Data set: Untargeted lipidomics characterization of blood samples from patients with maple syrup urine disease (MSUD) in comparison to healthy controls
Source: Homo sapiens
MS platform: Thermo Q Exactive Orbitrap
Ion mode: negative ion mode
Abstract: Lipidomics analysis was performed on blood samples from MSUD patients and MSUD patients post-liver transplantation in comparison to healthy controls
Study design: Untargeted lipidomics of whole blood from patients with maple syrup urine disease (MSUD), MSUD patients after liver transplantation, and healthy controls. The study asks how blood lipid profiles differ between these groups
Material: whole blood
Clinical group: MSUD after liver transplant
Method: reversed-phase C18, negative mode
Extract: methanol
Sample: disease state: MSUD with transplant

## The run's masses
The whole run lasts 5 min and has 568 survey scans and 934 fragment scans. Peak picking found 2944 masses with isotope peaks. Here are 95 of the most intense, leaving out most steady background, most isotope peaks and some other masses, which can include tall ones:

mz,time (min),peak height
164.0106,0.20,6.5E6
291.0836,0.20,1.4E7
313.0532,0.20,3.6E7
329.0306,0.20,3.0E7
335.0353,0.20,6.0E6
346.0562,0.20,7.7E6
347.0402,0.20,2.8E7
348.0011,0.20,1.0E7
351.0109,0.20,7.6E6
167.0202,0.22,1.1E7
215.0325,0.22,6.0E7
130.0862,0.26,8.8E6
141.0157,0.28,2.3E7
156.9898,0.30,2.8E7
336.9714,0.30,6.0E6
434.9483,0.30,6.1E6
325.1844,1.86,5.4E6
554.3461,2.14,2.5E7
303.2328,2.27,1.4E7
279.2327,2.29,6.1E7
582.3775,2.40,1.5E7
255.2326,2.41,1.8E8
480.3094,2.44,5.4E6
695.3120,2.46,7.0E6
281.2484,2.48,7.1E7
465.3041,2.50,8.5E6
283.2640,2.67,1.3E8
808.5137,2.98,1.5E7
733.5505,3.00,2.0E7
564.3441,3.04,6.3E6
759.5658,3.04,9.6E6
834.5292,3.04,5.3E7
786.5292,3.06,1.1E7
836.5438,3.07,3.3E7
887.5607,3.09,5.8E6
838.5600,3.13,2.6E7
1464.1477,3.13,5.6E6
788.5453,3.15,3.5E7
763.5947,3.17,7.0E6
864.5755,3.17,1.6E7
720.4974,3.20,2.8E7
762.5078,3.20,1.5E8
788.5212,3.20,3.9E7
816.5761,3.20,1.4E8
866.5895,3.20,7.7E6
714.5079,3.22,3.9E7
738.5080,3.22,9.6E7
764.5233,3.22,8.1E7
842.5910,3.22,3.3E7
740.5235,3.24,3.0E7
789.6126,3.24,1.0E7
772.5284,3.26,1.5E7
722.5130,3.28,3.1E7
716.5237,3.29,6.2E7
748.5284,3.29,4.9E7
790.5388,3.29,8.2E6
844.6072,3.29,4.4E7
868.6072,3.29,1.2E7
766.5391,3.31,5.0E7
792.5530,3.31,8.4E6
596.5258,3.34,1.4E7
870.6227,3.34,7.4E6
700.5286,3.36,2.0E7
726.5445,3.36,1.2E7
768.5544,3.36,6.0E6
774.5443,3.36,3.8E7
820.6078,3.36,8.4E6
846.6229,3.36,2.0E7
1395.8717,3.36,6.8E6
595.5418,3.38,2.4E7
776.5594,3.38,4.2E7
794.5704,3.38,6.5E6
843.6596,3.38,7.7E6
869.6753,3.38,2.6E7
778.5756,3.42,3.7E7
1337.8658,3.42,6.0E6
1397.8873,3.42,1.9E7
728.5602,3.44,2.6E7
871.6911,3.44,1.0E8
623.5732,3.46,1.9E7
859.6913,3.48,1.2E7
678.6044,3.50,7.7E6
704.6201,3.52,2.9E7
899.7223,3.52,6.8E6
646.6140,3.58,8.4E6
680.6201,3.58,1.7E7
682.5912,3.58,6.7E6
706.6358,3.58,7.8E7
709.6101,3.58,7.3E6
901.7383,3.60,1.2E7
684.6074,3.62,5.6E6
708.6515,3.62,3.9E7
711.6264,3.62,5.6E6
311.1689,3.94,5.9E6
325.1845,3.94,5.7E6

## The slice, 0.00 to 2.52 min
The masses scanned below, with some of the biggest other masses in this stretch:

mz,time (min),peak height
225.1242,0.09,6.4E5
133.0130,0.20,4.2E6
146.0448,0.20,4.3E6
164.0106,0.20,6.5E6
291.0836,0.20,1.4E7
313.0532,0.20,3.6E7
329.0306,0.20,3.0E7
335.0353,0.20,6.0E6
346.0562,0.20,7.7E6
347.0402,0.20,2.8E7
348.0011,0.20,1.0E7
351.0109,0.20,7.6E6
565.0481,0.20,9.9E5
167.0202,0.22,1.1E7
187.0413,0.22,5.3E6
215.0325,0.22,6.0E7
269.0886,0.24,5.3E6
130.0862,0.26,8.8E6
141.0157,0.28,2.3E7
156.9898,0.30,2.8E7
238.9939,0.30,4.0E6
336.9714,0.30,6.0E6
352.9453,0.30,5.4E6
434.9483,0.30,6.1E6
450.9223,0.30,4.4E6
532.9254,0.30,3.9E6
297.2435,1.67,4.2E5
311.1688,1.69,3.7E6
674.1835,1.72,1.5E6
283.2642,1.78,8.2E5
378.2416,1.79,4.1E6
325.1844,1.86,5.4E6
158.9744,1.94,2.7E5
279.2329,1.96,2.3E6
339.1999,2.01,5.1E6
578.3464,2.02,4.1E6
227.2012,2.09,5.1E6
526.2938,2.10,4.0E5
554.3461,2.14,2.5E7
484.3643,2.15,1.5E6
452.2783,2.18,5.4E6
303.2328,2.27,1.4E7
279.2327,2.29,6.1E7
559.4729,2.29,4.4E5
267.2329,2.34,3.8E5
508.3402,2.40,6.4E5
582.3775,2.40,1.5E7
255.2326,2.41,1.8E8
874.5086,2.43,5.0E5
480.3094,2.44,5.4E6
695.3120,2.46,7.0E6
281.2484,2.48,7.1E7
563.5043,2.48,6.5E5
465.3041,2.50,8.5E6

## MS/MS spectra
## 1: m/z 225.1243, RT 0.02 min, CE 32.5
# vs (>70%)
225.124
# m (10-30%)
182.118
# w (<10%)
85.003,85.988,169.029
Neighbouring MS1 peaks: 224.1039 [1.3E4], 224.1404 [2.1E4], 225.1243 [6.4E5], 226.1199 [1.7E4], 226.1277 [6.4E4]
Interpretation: C11H17N2O3-; most likely C11H18N2O3 as [M-H]-. No structure assigned.
Peaks:
85.988 C2NO3-
182.118 C10H16NO2-
225.124 precursor
Ranked candidates for C11H18N2O3 [M-H]-:
pentobarbital, CCCC(C)C1(CC)C(=O)NC(=O)NC1=O, p=0.44
5-ethyl-5-pentyl-1,3-diazinane-2,4,6-trione, CCCCCC1(CC)C(=O)NC(=O)NC1=O, p=0.05
5-butyl-5-propan-2-yl-1,3-diazinane-2,4,6-trione, CCCCC1(C(C)C)C(=O)NC(=O)NC1=O, p=0.03
something else, p=0.48

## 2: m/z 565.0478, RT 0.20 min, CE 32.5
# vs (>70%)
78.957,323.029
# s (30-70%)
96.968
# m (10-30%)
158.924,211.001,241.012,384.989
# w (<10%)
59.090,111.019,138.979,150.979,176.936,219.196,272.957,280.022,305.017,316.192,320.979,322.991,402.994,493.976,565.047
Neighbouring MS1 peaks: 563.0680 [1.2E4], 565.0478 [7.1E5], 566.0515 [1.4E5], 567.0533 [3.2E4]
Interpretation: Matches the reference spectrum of Uridine diphosphate glucose. Formula C15H24N2O17P2, ion [M-H]-, structure O=c1nc(O)ccn1C1OC(COP(=O)(O)OP(=O)(O)OC2OC(CO)C(O)C(O)C2O)C(O)C1O. Stereochemistry is not determined.
Peaks:
150.979 C3H4O5P-
211.001 C5H8O7P-
241.012 C6H10O8P-
280.022 C8H11NO8P-
305.017 C9H10N2O8P-
402.994 C9H13N2O12P2-
565.047 precursor

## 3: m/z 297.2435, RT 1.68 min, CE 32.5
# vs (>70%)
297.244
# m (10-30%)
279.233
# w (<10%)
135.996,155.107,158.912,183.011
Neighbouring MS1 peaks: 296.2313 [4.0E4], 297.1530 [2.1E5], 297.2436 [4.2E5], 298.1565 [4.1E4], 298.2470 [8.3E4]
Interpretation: C18H33O3-; most likely C18H34O3 as [M-H]-. No structure assigned.
Peaks:
155.107 C9H15O2-
279.233 C18H31O2-
297.244 precursor

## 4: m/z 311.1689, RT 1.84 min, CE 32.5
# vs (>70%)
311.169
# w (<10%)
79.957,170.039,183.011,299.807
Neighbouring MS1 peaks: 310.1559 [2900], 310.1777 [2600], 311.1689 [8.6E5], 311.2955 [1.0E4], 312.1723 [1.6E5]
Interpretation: [M-H]- of C17H28O3S; probably C11-LAS, CCCCCCC(CCCC)c1ccc(S(=O)(=O)O)cc1 or a near isomer.
Peaks:
183.011 C8H7O3S-
311.169 precursor

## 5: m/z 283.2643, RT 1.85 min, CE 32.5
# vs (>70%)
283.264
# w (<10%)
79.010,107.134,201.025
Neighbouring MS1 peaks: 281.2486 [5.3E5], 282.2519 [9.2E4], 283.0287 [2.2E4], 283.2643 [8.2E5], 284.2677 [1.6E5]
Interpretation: Ion formula C18H35O2-; adduct and structure open.

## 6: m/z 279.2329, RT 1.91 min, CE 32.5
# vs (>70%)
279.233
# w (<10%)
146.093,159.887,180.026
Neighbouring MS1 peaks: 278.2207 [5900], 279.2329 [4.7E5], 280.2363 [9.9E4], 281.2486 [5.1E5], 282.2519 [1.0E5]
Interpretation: Ion formula probably C18H31O2-.

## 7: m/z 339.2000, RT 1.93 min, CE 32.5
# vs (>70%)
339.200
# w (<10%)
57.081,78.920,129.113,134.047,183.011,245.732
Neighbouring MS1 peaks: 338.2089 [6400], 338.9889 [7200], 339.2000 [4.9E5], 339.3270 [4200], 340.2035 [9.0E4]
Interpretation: Ion formula probably C19H31O3S-. A better scan would help confirm this.

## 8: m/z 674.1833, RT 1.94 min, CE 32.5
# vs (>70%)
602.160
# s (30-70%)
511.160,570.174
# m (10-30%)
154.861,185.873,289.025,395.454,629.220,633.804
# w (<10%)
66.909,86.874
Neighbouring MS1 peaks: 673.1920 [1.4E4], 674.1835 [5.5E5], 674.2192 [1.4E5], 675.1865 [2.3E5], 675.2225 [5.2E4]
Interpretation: Candidate ion formulas, none certain: C30H32N3O15- 0.32.

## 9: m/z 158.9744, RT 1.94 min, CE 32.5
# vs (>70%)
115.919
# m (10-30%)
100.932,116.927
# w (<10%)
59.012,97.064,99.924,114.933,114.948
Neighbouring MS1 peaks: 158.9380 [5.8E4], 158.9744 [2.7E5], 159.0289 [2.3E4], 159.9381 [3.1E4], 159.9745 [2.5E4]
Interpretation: Likely inorganic or metal-containing ion.

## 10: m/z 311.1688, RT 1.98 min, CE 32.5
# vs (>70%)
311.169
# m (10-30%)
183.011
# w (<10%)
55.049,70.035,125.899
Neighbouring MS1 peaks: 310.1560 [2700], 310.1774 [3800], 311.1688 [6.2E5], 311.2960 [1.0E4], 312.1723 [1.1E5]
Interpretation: Tentatively C11-LAS, CCCCCCC(CCCC)c1ccc(S(=O)(=O)O)cc1 or a related isomer (C17H28O3S, [M-H]-).
Peaks:
183.011 C8H7O3S-
311.169 precursor
Ranked candidates for C17H28O3S [M-H]-:
C11-LAS, CCCCCCC(CCCC)c1ccc(S(=O)(=O)O)cc1, p=0.23
4-undecan-3-ylbenzenesulfonic acid, CCCCCCCCC(CC)c1ccc(S(=O)(=O)O)cc1, p=0.06
something else, p=0.71

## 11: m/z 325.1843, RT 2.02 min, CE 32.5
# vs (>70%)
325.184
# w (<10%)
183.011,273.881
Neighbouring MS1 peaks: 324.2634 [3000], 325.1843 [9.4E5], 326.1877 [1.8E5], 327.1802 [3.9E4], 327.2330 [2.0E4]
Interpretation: Tentatively Dodecylbenzenesulfonic acid, CCCCCCCCCCCCc1ccc(S(=O)(=O)O)cc1 or a related isomer (C18H30O3S, [M-H]-). A better scan would help confirm this.
Peaks:
183.011 C8H7O3S-
325.184 precursor

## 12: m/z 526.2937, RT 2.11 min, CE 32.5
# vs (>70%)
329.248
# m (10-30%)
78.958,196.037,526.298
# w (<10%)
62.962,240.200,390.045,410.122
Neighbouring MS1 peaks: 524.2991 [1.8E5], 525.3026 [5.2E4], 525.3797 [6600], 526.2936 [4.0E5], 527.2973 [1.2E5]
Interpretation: lysophosphatidylethanolamine; LPE 22:5; C27H46NO7P; [M-H]-.
Peaks:
196.037 C5H11NO5P-
329.248 C22H33O2-
526.298 precursor

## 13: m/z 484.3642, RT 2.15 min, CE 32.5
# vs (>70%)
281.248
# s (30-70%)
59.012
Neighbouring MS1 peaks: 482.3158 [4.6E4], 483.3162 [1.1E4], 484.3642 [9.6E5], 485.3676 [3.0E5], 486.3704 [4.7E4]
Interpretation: Ion formula C27H50NO6-; adduct and structure open.
Peaks:
281.248 C18H33O2-

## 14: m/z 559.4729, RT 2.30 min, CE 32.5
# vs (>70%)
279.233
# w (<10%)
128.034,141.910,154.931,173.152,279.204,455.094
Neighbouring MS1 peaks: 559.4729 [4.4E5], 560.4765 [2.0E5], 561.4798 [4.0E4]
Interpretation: Ion formula C36H63O4-; adduct and structure open.
Peaks:
279.233 C18H31O2-

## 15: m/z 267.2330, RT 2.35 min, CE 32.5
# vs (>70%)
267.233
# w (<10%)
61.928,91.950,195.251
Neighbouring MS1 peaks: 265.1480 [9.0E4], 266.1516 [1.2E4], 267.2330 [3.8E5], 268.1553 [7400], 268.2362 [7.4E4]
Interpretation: Ion formula probably C17H31O2-.

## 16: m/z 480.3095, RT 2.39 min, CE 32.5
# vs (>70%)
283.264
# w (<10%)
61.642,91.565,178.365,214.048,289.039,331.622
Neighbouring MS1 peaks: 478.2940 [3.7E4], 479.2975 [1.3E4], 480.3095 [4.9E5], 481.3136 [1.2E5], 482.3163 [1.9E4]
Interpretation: A weak lead: LPE 18:0, C23H48NO7P, [M-H]-.
Peaks:
283.264 C18H35O2-

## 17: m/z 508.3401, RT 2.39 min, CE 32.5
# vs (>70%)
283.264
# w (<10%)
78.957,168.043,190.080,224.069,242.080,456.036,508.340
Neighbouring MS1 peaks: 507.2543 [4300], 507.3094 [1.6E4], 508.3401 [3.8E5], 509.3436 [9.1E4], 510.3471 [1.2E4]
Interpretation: C25H51NO7P-; most likely C25H52NO7P as [M-H]-. No structure assigned.
Peaks:
168.043 C4H11NO4P-
224.069 C7H15NO5P-
283.264 C18H35O2-
508.340 precursor
Ranked candidates for C25H52NO7P [M-H]-:
CCCCCCCCCCCCCCCCCC(=O)OCC(O)COP(=O)(O)OCCN(C)C, p=0.47
something else, p=0.53

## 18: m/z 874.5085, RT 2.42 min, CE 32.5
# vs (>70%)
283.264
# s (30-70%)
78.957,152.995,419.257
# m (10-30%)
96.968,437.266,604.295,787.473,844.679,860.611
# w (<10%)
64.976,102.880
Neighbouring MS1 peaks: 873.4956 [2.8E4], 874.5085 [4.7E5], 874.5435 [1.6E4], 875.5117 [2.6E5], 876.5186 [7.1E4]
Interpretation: Ion formula C44H77NO14P-; adduct and structure open.
Peaks:
152.995 C3H6O5P-
283.264 C18H35O2-
419.257 C28H35O3-
437.266 C21H42O7P-
787.473 C41H72O12P-

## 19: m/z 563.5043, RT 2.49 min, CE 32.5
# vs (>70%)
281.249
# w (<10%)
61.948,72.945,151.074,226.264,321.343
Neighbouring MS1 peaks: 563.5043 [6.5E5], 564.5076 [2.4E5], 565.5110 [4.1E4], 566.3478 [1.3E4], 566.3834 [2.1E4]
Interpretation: Ion formula C36H67O4-; adduct and structure open.
Peaks:
281.249 C18H33O2-

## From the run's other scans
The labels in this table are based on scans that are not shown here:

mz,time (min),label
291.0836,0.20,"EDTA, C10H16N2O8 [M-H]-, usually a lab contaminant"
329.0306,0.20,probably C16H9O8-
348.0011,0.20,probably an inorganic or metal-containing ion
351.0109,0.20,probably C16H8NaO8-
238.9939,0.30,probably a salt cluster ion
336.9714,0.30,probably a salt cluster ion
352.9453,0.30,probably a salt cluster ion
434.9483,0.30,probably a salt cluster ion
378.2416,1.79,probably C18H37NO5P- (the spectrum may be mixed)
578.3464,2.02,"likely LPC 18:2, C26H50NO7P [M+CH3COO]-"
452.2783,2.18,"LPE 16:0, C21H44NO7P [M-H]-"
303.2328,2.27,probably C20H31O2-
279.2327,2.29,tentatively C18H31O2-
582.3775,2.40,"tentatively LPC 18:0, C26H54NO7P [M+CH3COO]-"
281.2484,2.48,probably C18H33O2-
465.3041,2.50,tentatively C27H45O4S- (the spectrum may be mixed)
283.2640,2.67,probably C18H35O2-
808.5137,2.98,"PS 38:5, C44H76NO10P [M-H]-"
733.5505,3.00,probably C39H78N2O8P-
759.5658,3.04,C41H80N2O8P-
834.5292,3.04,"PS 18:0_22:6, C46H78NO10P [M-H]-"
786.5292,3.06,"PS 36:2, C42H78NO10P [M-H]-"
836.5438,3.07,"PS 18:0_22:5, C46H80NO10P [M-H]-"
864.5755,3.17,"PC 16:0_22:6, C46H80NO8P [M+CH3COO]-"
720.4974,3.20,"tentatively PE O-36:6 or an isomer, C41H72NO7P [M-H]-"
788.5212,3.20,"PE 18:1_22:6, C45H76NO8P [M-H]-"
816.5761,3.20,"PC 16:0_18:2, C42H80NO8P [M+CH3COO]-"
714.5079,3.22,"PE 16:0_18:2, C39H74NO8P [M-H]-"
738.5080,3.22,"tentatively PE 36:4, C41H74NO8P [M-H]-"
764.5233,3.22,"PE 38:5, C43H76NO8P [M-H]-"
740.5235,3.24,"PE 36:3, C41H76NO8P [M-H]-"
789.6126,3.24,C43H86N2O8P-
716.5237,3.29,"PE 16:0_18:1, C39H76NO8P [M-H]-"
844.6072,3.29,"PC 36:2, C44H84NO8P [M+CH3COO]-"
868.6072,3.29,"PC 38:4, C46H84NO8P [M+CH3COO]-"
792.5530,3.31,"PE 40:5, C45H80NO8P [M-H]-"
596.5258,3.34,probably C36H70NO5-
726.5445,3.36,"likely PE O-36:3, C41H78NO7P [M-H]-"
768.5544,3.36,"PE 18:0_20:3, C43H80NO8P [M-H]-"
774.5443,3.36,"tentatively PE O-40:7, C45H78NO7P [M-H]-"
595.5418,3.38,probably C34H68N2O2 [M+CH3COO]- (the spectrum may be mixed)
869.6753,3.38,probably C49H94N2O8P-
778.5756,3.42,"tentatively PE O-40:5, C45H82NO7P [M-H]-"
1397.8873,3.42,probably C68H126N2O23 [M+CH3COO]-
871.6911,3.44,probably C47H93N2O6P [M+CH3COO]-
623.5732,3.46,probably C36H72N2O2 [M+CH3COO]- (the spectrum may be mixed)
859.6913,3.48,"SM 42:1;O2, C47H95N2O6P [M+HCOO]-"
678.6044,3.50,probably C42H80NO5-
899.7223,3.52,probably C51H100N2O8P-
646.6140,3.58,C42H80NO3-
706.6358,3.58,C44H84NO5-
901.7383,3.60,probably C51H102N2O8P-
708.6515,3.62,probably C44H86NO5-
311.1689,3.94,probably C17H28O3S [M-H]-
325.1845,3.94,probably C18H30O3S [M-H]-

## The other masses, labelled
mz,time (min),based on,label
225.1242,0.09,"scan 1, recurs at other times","probably C11H18N2O3 [M-H]- (perhaps background, or a peak's tail)"
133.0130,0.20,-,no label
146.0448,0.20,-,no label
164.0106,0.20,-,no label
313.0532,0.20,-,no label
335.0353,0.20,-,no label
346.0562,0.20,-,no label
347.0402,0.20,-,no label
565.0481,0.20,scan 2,"putatively Uridine diphosphate glucose or an isomer, C15H24N2O17P2 [M-H]-"
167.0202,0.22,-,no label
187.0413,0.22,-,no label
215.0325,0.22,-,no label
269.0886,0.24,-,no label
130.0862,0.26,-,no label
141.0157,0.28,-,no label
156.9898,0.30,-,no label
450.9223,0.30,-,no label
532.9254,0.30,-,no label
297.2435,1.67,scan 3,probably C18H34O3 [M-H]-
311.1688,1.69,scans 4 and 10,"likely C11-LAS or an isomer, C17H28O3S [M-H]-, usually a lab contaminant"
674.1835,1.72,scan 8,no label
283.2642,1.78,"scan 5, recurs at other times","probably C18H35O2- (perhaps background, or a peak's tail)"
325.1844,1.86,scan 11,"tentatively Dodecylbenzenesulfonic acid or an isomer, C18H30O3S [M-H]-, usually a lab contaminant"
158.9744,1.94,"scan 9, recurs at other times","probably an inorganic or metal-containing ion (perhaps background, or a peak's tail)"
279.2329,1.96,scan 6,tentatively C18H31O2-
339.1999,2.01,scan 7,tentatively C19H31O3S-
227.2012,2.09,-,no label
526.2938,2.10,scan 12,"LPE 22:5, C27H46NO7P [M-H]-"
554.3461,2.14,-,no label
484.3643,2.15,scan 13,C27H50NO6-
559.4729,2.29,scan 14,C36H63O4-
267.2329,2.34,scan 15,tentatively C17H31O2-
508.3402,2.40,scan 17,probably C25H52NO7P [M-H]-
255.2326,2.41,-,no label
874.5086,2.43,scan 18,C44H77NO14P-
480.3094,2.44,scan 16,"tentatively LPE 18:0, C23H48NO7P [M-H]-"
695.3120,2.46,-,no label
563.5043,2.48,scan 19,C36H67O4-
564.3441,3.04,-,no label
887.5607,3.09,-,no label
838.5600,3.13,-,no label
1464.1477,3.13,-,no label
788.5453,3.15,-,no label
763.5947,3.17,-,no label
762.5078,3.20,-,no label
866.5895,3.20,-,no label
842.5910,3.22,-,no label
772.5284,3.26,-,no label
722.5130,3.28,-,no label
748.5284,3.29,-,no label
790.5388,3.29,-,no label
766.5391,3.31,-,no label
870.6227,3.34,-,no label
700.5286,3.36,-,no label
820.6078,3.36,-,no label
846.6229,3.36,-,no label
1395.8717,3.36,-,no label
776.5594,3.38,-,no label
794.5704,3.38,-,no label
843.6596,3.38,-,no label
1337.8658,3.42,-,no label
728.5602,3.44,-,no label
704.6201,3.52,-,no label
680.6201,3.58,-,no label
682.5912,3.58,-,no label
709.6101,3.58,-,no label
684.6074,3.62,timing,probably [M+Cl]- of the molecule that gives 708.6515 (C42H83NO3)
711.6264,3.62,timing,probably [M+NO3]- of the molecule that gives 708.6515 (C42H83NO3)

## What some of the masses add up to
- At 3.62 min, 3 masses probably come from one molecule, C42H83NO3: 708.6515 [M+CH3COO]-, 684.6074 [M+Cl]- and 711.6264 [M+NO3]-.